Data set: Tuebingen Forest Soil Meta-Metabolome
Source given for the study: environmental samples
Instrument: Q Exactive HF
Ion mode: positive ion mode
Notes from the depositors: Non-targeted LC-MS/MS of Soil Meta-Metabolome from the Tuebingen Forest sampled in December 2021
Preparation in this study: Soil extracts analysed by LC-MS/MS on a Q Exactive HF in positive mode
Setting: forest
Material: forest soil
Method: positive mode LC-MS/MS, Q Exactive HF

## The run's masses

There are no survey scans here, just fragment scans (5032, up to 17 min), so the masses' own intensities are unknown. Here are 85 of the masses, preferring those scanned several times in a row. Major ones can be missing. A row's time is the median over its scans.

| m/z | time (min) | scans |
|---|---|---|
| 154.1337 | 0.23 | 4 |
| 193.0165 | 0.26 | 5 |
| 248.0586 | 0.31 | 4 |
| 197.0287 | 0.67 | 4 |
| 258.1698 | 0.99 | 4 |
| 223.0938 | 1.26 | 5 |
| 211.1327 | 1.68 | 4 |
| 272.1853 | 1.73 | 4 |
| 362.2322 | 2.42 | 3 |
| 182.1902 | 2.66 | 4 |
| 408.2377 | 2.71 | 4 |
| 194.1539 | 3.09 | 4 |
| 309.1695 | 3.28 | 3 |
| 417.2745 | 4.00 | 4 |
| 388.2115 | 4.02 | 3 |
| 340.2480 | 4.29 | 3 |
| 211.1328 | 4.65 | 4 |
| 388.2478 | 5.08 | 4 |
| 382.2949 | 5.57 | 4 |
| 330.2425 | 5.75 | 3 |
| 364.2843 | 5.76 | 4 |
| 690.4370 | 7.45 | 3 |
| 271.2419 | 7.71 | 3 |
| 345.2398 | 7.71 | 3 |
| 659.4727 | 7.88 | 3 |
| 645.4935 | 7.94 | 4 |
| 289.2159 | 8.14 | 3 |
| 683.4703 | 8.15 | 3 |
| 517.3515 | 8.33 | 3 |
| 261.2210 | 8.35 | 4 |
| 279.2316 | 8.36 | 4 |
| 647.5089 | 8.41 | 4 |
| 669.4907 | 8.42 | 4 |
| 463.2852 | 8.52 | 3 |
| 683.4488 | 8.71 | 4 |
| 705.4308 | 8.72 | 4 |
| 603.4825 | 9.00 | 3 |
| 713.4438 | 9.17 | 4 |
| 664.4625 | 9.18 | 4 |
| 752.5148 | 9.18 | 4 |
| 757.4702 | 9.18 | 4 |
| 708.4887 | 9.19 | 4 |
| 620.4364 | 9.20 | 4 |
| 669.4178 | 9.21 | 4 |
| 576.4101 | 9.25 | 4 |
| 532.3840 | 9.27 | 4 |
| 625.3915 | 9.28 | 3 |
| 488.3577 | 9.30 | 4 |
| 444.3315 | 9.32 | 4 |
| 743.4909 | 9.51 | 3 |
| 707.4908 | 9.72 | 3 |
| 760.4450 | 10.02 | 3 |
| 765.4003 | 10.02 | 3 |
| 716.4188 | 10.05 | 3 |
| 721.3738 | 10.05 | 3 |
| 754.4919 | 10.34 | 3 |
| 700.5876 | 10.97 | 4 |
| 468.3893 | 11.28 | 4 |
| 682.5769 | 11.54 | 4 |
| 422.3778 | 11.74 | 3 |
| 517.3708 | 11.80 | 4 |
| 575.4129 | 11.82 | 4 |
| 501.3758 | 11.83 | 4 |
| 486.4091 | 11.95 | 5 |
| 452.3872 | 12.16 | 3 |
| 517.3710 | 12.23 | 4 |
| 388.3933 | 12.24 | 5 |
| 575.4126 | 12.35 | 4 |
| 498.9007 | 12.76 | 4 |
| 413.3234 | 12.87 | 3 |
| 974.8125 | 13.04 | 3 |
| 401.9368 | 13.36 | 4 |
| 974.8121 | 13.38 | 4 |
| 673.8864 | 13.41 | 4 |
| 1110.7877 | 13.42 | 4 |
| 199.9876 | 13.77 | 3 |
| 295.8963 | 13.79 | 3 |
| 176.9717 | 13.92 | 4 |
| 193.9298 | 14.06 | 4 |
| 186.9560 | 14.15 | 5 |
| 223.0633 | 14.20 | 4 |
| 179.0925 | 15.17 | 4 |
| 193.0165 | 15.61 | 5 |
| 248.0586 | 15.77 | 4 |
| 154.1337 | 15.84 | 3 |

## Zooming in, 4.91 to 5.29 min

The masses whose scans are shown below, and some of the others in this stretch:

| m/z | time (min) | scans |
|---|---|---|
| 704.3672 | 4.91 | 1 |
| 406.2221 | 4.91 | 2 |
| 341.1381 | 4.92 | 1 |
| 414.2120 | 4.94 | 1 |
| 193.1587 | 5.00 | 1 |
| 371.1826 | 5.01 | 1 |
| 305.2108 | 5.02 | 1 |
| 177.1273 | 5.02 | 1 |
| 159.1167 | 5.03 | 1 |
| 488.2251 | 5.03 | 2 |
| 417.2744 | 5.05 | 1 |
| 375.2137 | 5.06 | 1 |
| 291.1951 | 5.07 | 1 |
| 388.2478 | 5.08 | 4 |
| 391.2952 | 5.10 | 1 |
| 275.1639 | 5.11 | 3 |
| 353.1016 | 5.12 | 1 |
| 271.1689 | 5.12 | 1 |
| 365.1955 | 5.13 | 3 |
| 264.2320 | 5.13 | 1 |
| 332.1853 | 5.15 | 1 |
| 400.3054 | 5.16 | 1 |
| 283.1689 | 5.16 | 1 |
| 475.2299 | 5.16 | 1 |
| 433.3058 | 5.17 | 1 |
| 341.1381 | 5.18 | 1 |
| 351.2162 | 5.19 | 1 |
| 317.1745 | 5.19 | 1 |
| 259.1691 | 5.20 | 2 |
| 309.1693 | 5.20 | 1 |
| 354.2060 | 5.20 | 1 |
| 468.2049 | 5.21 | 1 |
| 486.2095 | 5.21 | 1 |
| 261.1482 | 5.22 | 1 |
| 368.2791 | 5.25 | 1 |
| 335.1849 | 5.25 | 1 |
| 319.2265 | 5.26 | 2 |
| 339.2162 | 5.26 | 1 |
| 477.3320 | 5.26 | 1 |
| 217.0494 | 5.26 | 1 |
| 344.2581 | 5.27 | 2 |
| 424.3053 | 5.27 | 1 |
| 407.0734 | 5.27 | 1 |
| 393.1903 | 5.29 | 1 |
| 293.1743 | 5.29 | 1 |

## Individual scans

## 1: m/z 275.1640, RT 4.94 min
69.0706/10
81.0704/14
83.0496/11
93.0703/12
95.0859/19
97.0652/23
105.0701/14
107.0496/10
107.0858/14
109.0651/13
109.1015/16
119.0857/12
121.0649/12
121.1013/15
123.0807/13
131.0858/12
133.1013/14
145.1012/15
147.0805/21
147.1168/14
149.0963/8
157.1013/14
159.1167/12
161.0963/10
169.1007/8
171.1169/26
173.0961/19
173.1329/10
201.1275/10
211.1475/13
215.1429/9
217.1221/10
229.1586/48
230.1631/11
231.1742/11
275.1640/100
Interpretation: Ion C17H23O3+, likely [M+H]+ of C17H22O3; structure open.
Fragment ions: 69.0706: C5H9+ | 81.0704: C6H9+ loss of C11H14O3 | 83.0496: C5H7O+ loss of C12H16O2 | 93.0703: C7H9+ loss of C10H14O3 | 95.0859: C7H11+ loss of C10H12O3 | 97.0652: C6H9O+ loss of C11H14O2 | 105.0701: C8H9+ loss of C9H14O3 | 107.0496: C7H7O+ loss of C10H16O2 | 107.0858: C8H11+ loss of C9H12O3 | 109.0651: C7H9O+ loss of C10H14O2 | 109.1015: C8H13+ loss of C9H10O3 | 119.0857: C9H11+ loss of C8H12O3 | 121.0649: C8H9O+ loss of C9H14O2 | 123.0807: C8H11O+ loss of C9H12O2 | 161.0963: C11H13O+ loss of C6H10O2 | 169.1007: C13H13+ loss of C4H10O3 | 173.0961: C12H13O+ loss of C5H10O2 | 201.1275: C14H17O+ loss of C3H6O2 | 211.1475: C16H19+ loss of CH2O2 + H2O | 215.1429: C15H19O+ loss of C2H4O2 | 217.1221: C14H17O2+ loss of C3H6O | 229.1586: C16H21O+ loss of CH2O2 | 231.1742: C16H23O+ loss of CO2 | 275.1640: C17H23O3+ (precursor)
Structure candidates for C17H22O3 [M+H]+, most likely first: CC12CCCC3(OC1=O)C2CC=C1CC(=O)CCC13C 0.09 | CC1(C(=O)O)CCCC2(C)C3=CC(=O)CCC3=CCC12 0.07 | CC12CCC(=O)C=C1CCC1C2=CCCC1(C)C(=O)O 0.06 | CC1C(=O)CCC2(C)C1=CCC1(C(=O)O)CCCC=C21 0.05 | something else 0.73

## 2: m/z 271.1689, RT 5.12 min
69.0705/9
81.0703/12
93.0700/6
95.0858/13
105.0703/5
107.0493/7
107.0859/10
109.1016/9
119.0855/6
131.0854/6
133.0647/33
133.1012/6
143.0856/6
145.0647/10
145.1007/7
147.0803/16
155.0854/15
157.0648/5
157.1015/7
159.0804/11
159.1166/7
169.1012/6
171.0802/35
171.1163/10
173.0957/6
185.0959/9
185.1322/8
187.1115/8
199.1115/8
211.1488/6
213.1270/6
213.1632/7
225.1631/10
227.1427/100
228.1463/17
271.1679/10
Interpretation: Ion formula C18H23O2+; adduct and structure open.
Fragment ions: 69.0705: C5H9+ | 81.0703: C6H9+ loss of C12H14O2 | 93.0700: C7H9+ loss of C11H14O2 | 95.0858: C7H11+ loss of C11H12O2 | 105.0703: C8H9+ loss of C10H14O2 | 107.0493: C7H7O+ loss of C11H16O | 107.0859: C8H11+ loss of C10H12O2 | 109.1016: C8H13+ loss of C10H10O2 | 119.0855: C9H11+ loss of C9H12O2 | 133.0647: C9H9O+ loss of C9H14O | 143.0856: C11H11+ loss of C7H12O2 | 145.0647: C10H9O+ loss of C8H14O | 155.0854: C12H11+ loss of C6H12O2 | 157.0648: C11H9O+ loss of C7H14O | 159.0804: C11H11O+ loss of C7H12O | 169.1012: C13H13+ loss of C5H10O2 | 171.0802: C12H11O+ loss of C6H12O | 173.0957: C12H13O+ loss of C6H10O | 185.0959: C13H13O+ loss of C5H10O | 185.1322: C14H17+ loss of C4H6O2 | 187.1115: C13H15O+ loss of C5H8O | 199.1115: C14H15O+ loss of C4H8O | 211.1488: C16H19+ loss of C2H4O2 | 213.1270: C15H17O+ loss of C3H6O | 213.1632: C16H21+ loss of C2H2O2 | 225.1631: C17H21+ loss of CH2O2 | 227.1427: C16H19O+ loss of C2H4O | 271.1679: C18H23O2+ (precursor)

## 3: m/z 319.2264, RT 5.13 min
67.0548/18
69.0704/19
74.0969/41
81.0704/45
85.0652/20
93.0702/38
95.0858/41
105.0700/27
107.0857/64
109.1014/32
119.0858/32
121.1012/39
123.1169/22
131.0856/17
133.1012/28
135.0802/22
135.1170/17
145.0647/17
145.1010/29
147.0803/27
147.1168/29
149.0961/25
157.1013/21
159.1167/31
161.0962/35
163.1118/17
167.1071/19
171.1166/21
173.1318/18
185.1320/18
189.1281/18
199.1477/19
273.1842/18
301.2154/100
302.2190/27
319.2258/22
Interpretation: Ion C20H31O3+, likely [M+H]+ of C20H30O3; structure open.
Fragment ions: 67.0548: C5H7+ | 69.0704: C5H9+ | 81.0704: C6H9+ | 85.0652: C5H9O+ | 93.0702: C7H9+ | 95.0858: C7H11+ | 105.0700: C8H9+ | 107.0857: C8H11+ | 109.1014: C8H13+ | 119.0858: C9H11+ | 135.0802: C9H11O+ loss of C11H20O2 | 145.0647: C10H9O+ loss of C10H22O2 | 161.0962: C11H13O+ loss of C9H18O2 | 163.1118: C11H15O+ loss of C9H16O2 | 167.1071: C10H15O2+ loss of C10H16O | 185.1320: C14H17+ loss of C6H14O3 | 189.1281: C13H17O+ loss of C7H14O2 | 199.1477: C15H19+ loss of C5H12O3 | 319.2258: C20H31O3+ (precursor)
Structure candidates for C20H30O3 [M+H]+, most likely first: Steviol, C=C1CC23CCC4C(C)(C(=O)O)CCCC4(C)C2CCC1(O)C3 0.27 | C=CC1(C)C=C2CCC3C(C)(C(=O)O)CCCC3(C)C2CC1O 0.07 | something else 0.66

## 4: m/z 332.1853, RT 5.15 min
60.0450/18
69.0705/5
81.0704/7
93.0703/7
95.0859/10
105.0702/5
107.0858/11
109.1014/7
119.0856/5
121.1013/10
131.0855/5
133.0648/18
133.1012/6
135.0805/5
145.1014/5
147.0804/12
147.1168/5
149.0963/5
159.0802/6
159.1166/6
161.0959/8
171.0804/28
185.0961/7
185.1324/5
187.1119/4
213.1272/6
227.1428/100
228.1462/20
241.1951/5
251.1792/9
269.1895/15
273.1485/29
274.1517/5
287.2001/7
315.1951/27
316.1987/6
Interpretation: Ion formula C19H26NO4+; adduct and structure open.
Fragment ions: 69.0705: C5H9+ | 81.0704: C6H9+ | 93.0703: C7H9+ | 95.0859: C7H11+ | 105.0702: C8H9+ | 107.0858: C8H11+ | 109.1014: C8H13+ | 119.0856: C9H11+ | 133.0648: C9H9O+ loss of C10H17NO3 | 135.0805: C9H11O+ loss of C10H15NO3 | 159.0802: C11H11O+ loss of C8H15NO3 | 161.0959: C11H13O+ loss of C8H13NO3 | 171.0804: C12H11O+ loss of C7H15NO3 | 185.0961: C13H13O+ loss of C6H13NO3 | 185.1324: C14H17+ loss of C5H9NO4 | 187.1119: C13H15O+ loss of C6H11NO3 | 213.1272: C15H17O+ loss of C4H9NO3 | 227.1428: C16H19O+ loss of C3H7NO3 | 241.1951: C18H25+ loss of CHNO4 | 273.1485: C17H21O3+ loss of C2H5NO

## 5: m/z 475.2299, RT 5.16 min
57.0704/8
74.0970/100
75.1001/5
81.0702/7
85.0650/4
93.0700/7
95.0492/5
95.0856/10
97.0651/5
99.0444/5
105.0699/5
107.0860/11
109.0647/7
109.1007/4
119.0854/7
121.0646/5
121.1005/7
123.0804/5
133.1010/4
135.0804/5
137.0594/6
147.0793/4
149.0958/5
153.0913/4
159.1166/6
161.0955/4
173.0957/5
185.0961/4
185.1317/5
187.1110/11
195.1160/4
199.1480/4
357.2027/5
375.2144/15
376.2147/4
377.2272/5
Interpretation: Low-mass fragments fit 135.0804 C9H11O+, 121.0646 C8H9O+, 119.0854 C9H11+, 109.0647 C7H9O+, 107.0860 C8H11+, 105.0699 C8H9+, 99.0444 C5H7O2+, 95.0856 C7H11+, 95.0492 C6H7O+, 93.0700 C7H9+, 81.0702 C6H9+, 74.0970 C4H12N+, 57.0704 C4H9+.

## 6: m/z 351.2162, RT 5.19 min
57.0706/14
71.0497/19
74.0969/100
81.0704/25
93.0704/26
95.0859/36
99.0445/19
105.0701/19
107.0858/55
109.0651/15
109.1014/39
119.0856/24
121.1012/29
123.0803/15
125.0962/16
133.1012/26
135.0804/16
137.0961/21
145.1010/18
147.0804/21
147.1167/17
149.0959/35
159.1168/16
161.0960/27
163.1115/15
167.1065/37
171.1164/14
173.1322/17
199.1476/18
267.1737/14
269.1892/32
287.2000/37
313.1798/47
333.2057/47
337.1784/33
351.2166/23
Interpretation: Ion C20H31O5+, likely [M+H]+ of C20H30O5; structure open.
Fragment ions: 57.0706: C4H9+ | 71.0497: C4H7O+ | 81.0704: C6H9+ | 93.0704: C7H9+ | 95.0859: C7H11+ | 99.0445: C5H7O2+ | 105.0701: C8H9+ | 107.0858: C8H11+ | 109.0651: C7H9O+ | 109.1014: C8H13+ | 119.0856: C9H11+ | 123.0803: C8H11O+ | 125.0962: C8H13O+ | 135.0804: C9H11O+ | 137.0961: C9H13O+ | 161.0960: C11H13O+ loss of C9H18O4 | 163.1115: C11H15O+ loss of C9H16O4 | 167.1065: C10H15O2+ loss of C10H16O3 | 199.1476: C15H19+ loss of C5H12O5 | 287.2000: C19H27O2+ loss of CH2O2 + H2O | 333.2057: C20H29O4+ loss of H2O | 351.2166: C20H31O5+ (precursor)

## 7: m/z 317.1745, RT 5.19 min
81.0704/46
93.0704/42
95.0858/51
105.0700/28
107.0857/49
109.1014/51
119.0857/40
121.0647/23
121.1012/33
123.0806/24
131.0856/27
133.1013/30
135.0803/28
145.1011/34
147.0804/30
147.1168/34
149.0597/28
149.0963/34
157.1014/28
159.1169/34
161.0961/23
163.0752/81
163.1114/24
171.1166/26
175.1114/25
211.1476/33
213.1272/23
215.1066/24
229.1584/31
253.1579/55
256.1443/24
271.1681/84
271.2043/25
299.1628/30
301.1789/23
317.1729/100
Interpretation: Low-mass fragments fit 135.0803 C9H11O+, 123.0806 C8H11O+, 121.0647 C8H9O+, 119.0857 C9H11+, 109.1014 C8H13+, 107.0857 C8H11+, 105.0700 C8H9+, 95.0858 C7H11+, 93.0704 C7H9+, 81.0704 C6H9+.

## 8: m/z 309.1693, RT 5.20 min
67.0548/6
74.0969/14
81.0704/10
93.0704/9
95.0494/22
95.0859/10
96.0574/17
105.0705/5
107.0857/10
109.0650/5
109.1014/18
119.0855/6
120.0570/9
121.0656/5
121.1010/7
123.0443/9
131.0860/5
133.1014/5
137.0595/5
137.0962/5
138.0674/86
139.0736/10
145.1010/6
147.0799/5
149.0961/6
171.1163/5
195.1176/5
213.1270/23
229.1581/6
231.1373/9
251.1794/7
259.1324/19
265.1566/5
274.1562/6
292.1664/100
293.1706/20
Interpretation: Ion C17H25O5+, likely [M+H]+ of C17H24O5; structure open.
Fragment ions: 67.0548: C5H7+ | 81.0704: C6H9+ | 93.0704: C7H9+ | 95.0494: C6H7O+ | 95.0859: C7H11+ | 105.0705: C8H9+ | 107.0857: C8H11+ | 109.0650: C7H9O+ | 109.1014: C8H13+ | 119.0855: C9H11+ loss of C8H14O5 | 121.0656: C8H9O+ loss of C9H16O4 | 123.0443: C7H7O2+ loss of C10H18O3 | 137.0595: C8H9O2+ loss of C9H16O3 | 137.0962: C9H13O+ loss of C8H12O4 | 138.0674: C8H10O2+• | 195.1176: C15H15+ | 213.1270: C15H17O+ | 229.1581: C16H21O+ loss of CH4O4 | 231.1373: C15H19O2+ loss of C2H6O3 | 259.1324: C16H19O3+ | 292.1664: C17H24O4+•

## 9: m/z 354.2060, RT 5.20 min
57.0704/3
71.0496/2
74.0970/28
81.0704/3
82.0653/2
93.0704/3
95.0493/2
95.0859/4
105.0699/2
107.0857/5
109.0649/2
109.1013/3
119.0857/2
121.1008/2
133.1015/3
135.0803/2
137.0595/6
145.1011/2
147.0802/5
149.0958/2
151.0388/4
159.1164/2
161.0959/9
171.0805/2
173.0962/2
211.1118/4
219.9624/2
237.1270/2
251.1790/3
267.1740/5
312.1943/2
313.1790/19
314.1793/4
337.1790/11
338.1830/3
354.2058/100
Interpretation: Best ion formula, uncertain: C22H28NO3+.
Fragment ions: 57.0704: C4H9+ | 71.0496: C4H7O+ | 74.0970: C4H12N+ | 81.0704: C6H9+ | 82.0653: C5H8N+ | 93.0704: C7H9+ | 95.0493: C6H7O+ | 95.0859: C7H11+ | 105.0699: C8H9+ | 107.0857: C8H11+ | 109.0649: C7H9O+ | 109.1013: C8H13+ | 119.0857: C9H11+ | 135.0803: C9H11O+ | 137.0595: C8H9O2+ | 151.0388: C8H7O3+ | 161.0959: C11H13O+ loss of C11H15NO2 | 171.0805: C12H11O+ loss of C10H17NO2 | 173.0962: C12H13O+ loss of C10H15NO2 | 211.1118: C15H15O+ loss of C7H13NO2 | 237.1270: C17H17O+ loss of C5H11NO2 | 251.1790: C19H23+ loss of C3H5NO3 | 267.1740: C19H23O+ loss of C3H5NO2 | 354.2058: C22H28NO3+ (precursor)

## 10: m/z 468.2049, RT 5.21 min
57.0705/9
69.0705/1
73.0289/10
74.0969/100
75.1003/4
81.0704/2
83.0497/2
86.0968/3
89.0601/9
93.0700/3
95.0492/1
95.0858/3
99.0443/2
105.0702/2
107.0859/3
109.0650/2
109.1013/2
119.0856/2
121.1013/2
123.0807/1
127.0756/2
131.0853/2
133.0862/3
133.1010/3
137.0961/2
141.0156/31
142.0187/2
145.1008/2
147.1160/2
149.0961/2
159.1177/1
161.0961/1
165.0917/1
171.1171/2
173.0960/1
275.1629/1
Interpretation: Low-mass fragments fit 89.0601 C4H9O2+, 74.0969 C4H12N+, 73.0289 C3H5O2+. Ranked ion formulas (unconfirmed): C17H35NNaO12+ 0.11.

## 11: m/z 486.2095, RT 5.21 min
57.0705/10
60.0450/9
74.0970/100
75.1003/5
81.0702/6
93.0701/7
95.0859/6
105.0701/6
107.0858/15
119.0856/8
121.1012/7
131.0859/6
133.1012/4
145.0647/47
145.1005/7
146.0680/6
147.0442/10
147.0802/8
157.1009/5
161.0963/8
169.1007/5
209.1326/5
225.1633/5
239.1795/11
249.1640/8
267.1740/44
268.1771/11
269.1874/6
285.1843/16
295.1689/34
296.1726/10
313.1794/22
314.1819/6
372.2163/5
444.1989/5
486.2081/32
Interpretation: Low-mass fragments fit 145.0647 C10H9O+, 119.0856 C9H11+, 107.0858 C8H11+, 105.0701 C8H9+, 95.0859 C7H11+, 93.0701 C7H9+, 81.0702 C6H9+, 74.0970 C4H12N+.

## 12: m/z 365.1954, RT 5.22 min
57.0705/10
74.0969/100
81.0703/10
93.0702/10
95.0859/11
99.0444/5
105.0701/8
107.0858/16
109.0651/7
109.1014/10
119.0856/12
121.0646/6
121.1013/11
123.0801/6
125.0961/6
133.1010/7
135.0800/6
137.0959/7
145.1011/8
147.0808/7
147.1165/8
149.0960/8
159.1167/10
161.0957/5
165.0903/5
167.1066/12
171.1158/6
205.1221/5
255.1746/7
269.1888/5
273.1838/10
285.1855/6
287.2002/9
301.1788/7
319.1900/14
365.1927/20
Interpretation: Ion C20H29O6+, likely [M+H]+ of C20H28O6; structure open.

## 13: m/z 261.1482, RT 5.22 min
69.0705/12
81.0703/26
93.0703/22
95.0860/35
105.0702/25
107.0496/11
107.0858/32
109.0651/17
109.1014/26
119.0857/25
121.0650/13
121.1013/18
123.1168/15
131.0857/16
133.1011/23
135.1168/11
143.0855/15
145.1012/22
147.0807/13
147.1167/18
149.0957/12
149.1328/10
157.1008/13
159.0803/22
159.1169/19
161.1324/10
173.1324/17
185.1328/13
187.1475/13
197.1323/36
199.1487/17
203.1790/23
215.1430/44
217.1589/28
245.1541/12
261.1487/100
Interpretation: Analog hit: 7-ethenyl-1,4a,7-trimethyl-6-oxo-2,3,4,8,8a,9,10,10a-octahydrophenanthrene-1-carboxylic acid | C=CC1(C)CC2CCC3C(C)(C(=O)O)CCCC3(C)C2=CC1=O | [M+H]+ | delta -56.0626 | -C4H8. Formula C16H20O3, [M+H]+. The scaffold is a hypothesis.
Fragment ions: 69.0705: C5H9+ loss of C11H12O3 | 81.0703: C6H9+ loss of C10H12O3 | 93.0703: C7H9+ loss of C9H12O3 | 95.0860: C7H11+ loss of C9H10O3 | 105.0702: C8H9+ loss of C8H12O3 | 107.0496: C7H7O+ loss of C9H14O2 | 107.0858: C8H11+ loss of C8H10O3 | 109.1014: C8H13+ loss of C8H8O3 | 119.0857: C9H11+ loss of C7H10O3 | 121.0650: C8H9O+ loss of C8H12O2 | 143.0855: C11H11+ loss of C5H10O3 | 149.1328: C11H17+ loss of C5H4O3 | 159.0803: C11H11O+ loss of C5H10O2 | 161.1324: C12H17+ loss of C4H4O3 | 187.1475: C14H19+ loss of C2H2O3 | 197.1323: C15H17+ loss of CH2O2 + H2O | 199.1487: C15H19+ loss of CH2O3 | 215.1430: C15H19O+ loss of CH2O2 | 261.1487: C16H21O3+ (precursor)

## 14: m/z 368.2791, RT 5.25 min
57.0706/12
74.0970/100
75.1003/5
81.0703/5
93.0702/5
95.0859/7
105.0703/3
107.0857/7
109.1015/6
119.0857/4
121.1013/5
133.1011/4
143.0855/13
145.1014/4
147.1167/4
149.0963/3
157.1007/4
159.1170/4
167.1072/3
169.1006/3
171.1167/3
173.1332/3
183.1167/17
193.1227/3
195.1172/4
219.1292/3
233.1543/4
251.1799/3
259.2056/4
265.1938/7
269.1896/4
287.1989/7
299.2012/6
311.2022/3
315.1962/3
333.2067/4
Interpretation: Ion formula C21H38NO4+; adduct and structure open.
Fragment ions: 57.0706: C4H9+ | 81.0703: C6H9+ | 93.0702: C7H9+ | 95.0859: C7H11+ | 107.0857: C8H11+ | 109.1015: C8H13+ | 143.0855: C11H11+ | 183.1167: C14H15+ | 259.2056: C18H27O+ | 269.1896: C19H25O+

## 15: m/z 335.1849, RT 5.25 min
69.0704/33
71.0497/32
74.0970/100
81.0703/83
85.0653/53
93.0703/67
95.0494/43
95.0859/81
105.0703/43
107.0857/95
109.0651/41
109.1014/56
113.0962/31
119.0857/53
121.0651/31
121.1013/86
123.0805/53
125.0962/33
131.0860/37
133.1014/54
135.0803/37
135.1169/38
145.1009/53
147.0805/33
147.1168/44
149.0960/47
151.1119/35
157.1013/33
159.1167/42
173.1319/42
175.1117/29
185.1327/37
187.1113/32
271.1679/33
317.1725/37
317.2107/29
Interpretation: Ion formula C19H27O5+; adduct and structure open.
Fragment ions: 69.0704: C5H9+ | 71.0497: C4H7O+ | 81.0703: C6H9+ | 85.0653: C5H9O+ | 93.0703: C7H9+ | 95.0494: C6H7O+ | 95.0859: C7H11+ | 105.0703: C8H9+ | 107.0857: C8H11+ | 109.0651: C7H9O+ | 109.1014: C8H13+ | 113.0962: C7H13O+ | 119.0857: C9H11+ | 121.0651: C8H9O+ | 123.0805: C8H11O+ | 125.0962: C8H13O+ | 135.0803: C9H11O+ | 151.1119: C10H15O+ loss of C9H12O4 | 175.1117: C12H15O+ loss of C7H12O4 | 185.1327: C14H17+ loss of C5H10O5 | 187.1113: C13H15O+ loss of C6H12O4

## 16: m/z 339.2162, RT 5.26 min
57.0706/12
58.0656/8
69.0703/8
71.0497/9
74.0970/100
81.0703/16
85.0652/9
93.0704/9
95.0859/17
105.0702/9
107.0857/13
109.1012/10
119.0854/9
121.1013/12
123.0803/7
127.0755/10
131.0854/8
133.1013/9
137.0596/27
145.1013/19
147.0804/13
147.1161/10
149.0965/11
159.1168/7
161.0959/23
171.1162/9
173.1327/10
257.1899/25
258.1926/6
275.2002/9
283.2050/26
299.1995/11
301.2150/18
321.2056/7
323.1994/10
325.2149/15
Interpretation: Ion C19H31O5+, likely [M+H]+ of C19H30O5; structure open.
Fragment ions: 57.0706: C4H9+ | 69.0703: C5H9+ | 71.0497: C4H7O+ | 81.0703: C6H9+ | 85.0652: C5H9O+ | 93.0704: C7H9+ | 95.0859: C7H11+ | 105.0702: C8H9+ | 107.0857: C8H11+ | 109.1012: C8H13+ | 119.0854: C9H11+ | 123.0803: C8H11O+ | 127.0755: C7H11O2+ | 137.0596: C8H9O2+ | 161.0959: C11H13O+ loss of C8H18O4 | 257.1899: C18H25O+ | 275.2002: C18H27O2+ loss of CH2O2 + H2O | 321.2056: C19H29O4+ loss of H2O

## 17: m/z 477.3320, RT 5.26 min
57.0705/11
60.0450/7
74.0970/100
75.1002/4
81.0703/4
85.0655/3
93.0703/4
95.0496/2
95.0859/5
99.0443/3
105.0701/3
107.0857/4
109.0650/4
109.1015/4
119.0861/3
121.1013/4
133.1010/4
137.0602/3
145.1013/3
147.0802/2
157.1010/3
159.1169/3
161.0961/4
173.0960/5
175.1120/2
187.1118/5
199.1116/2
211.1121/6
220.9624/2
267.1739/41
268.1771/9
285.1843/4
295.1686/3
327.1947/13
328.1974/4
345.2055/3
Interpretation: Low-mass fragments fit 95.0859 C7H11+, 74.0970 C4H12N+.

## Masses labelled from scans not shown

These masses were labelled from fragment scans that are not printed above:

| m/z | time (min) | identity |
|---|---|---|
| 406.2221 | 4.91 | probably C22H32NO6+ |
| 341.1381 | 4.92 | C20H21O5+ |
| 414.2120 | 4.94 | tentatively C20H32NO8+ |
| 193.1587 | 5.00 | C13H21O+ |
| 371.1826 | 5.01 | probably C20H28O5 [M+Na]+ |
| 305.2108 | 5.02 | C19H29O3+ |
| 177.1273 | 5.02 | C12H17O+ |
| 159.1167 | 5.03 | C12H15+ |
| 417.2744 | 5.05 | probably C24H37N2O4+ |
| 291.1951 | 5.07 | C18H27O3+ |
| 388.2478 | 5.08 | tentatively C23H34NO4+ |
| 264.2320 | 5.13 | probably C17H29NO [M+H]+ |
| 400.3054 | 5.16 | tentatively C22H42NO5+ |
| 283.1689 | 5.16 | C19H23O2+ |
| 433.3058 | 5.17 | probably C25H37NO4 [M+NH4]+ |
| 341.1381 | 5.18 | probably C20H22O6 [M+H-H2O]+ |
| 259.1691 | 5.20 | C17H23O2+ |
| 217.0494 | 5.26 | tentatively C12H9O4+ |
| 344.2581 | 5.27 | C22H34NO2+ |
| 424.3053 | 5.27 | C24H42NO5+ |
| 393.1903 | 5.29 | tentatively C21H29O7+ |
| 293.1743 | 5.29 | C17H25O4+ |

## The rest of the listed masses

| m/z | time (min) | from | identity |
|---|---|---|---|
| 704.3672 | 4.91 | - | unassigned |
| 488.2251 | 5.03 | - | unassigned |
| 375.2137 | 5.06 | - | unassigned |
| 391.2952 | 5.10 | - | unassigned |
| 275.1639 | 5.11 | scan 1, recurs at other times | probably C17H22O3 [M+H]+ (perhaps background, or a peak's tail) |
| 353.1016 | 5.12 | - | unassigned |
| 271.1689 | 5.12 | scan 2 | C18H23O2+ |
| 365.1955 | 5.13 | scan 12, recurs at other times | probably C20H28O6 [M+H]+ (perhaps background, or a peak's tail) |
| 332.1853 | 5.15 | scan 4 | C19H26NO4+ |
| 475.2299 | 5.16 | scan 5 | unassigned |
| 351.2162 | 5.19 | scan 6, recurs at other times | probably C20H30O5 [M+H]+ (perhaps background, or a peak's tail) |
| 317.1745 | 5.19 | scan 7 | unassigned |
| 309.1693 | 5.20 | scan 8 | probably C17H24O5 [M+H]+ |
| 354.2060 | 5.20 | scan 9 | tentatively C22H28NO3+ |
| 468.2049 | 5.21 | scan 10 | unassigned |
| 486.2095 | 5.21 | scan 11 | unassigned |
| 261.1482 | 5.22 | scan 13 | probably C16H20O3 [M+H]+ |
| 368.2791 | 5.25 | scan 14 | C21H38NO4+ |
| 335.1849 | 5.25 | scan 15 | C19H27O5+ |
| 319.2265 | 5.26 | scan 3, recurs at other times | probably C20H30O3 [M+H]+ (perhaps background, or a peak's tail) |
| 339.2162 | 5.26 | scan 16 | probably C19H30O5 [M+H]+ |
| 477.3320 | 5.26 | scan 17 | unassigned |
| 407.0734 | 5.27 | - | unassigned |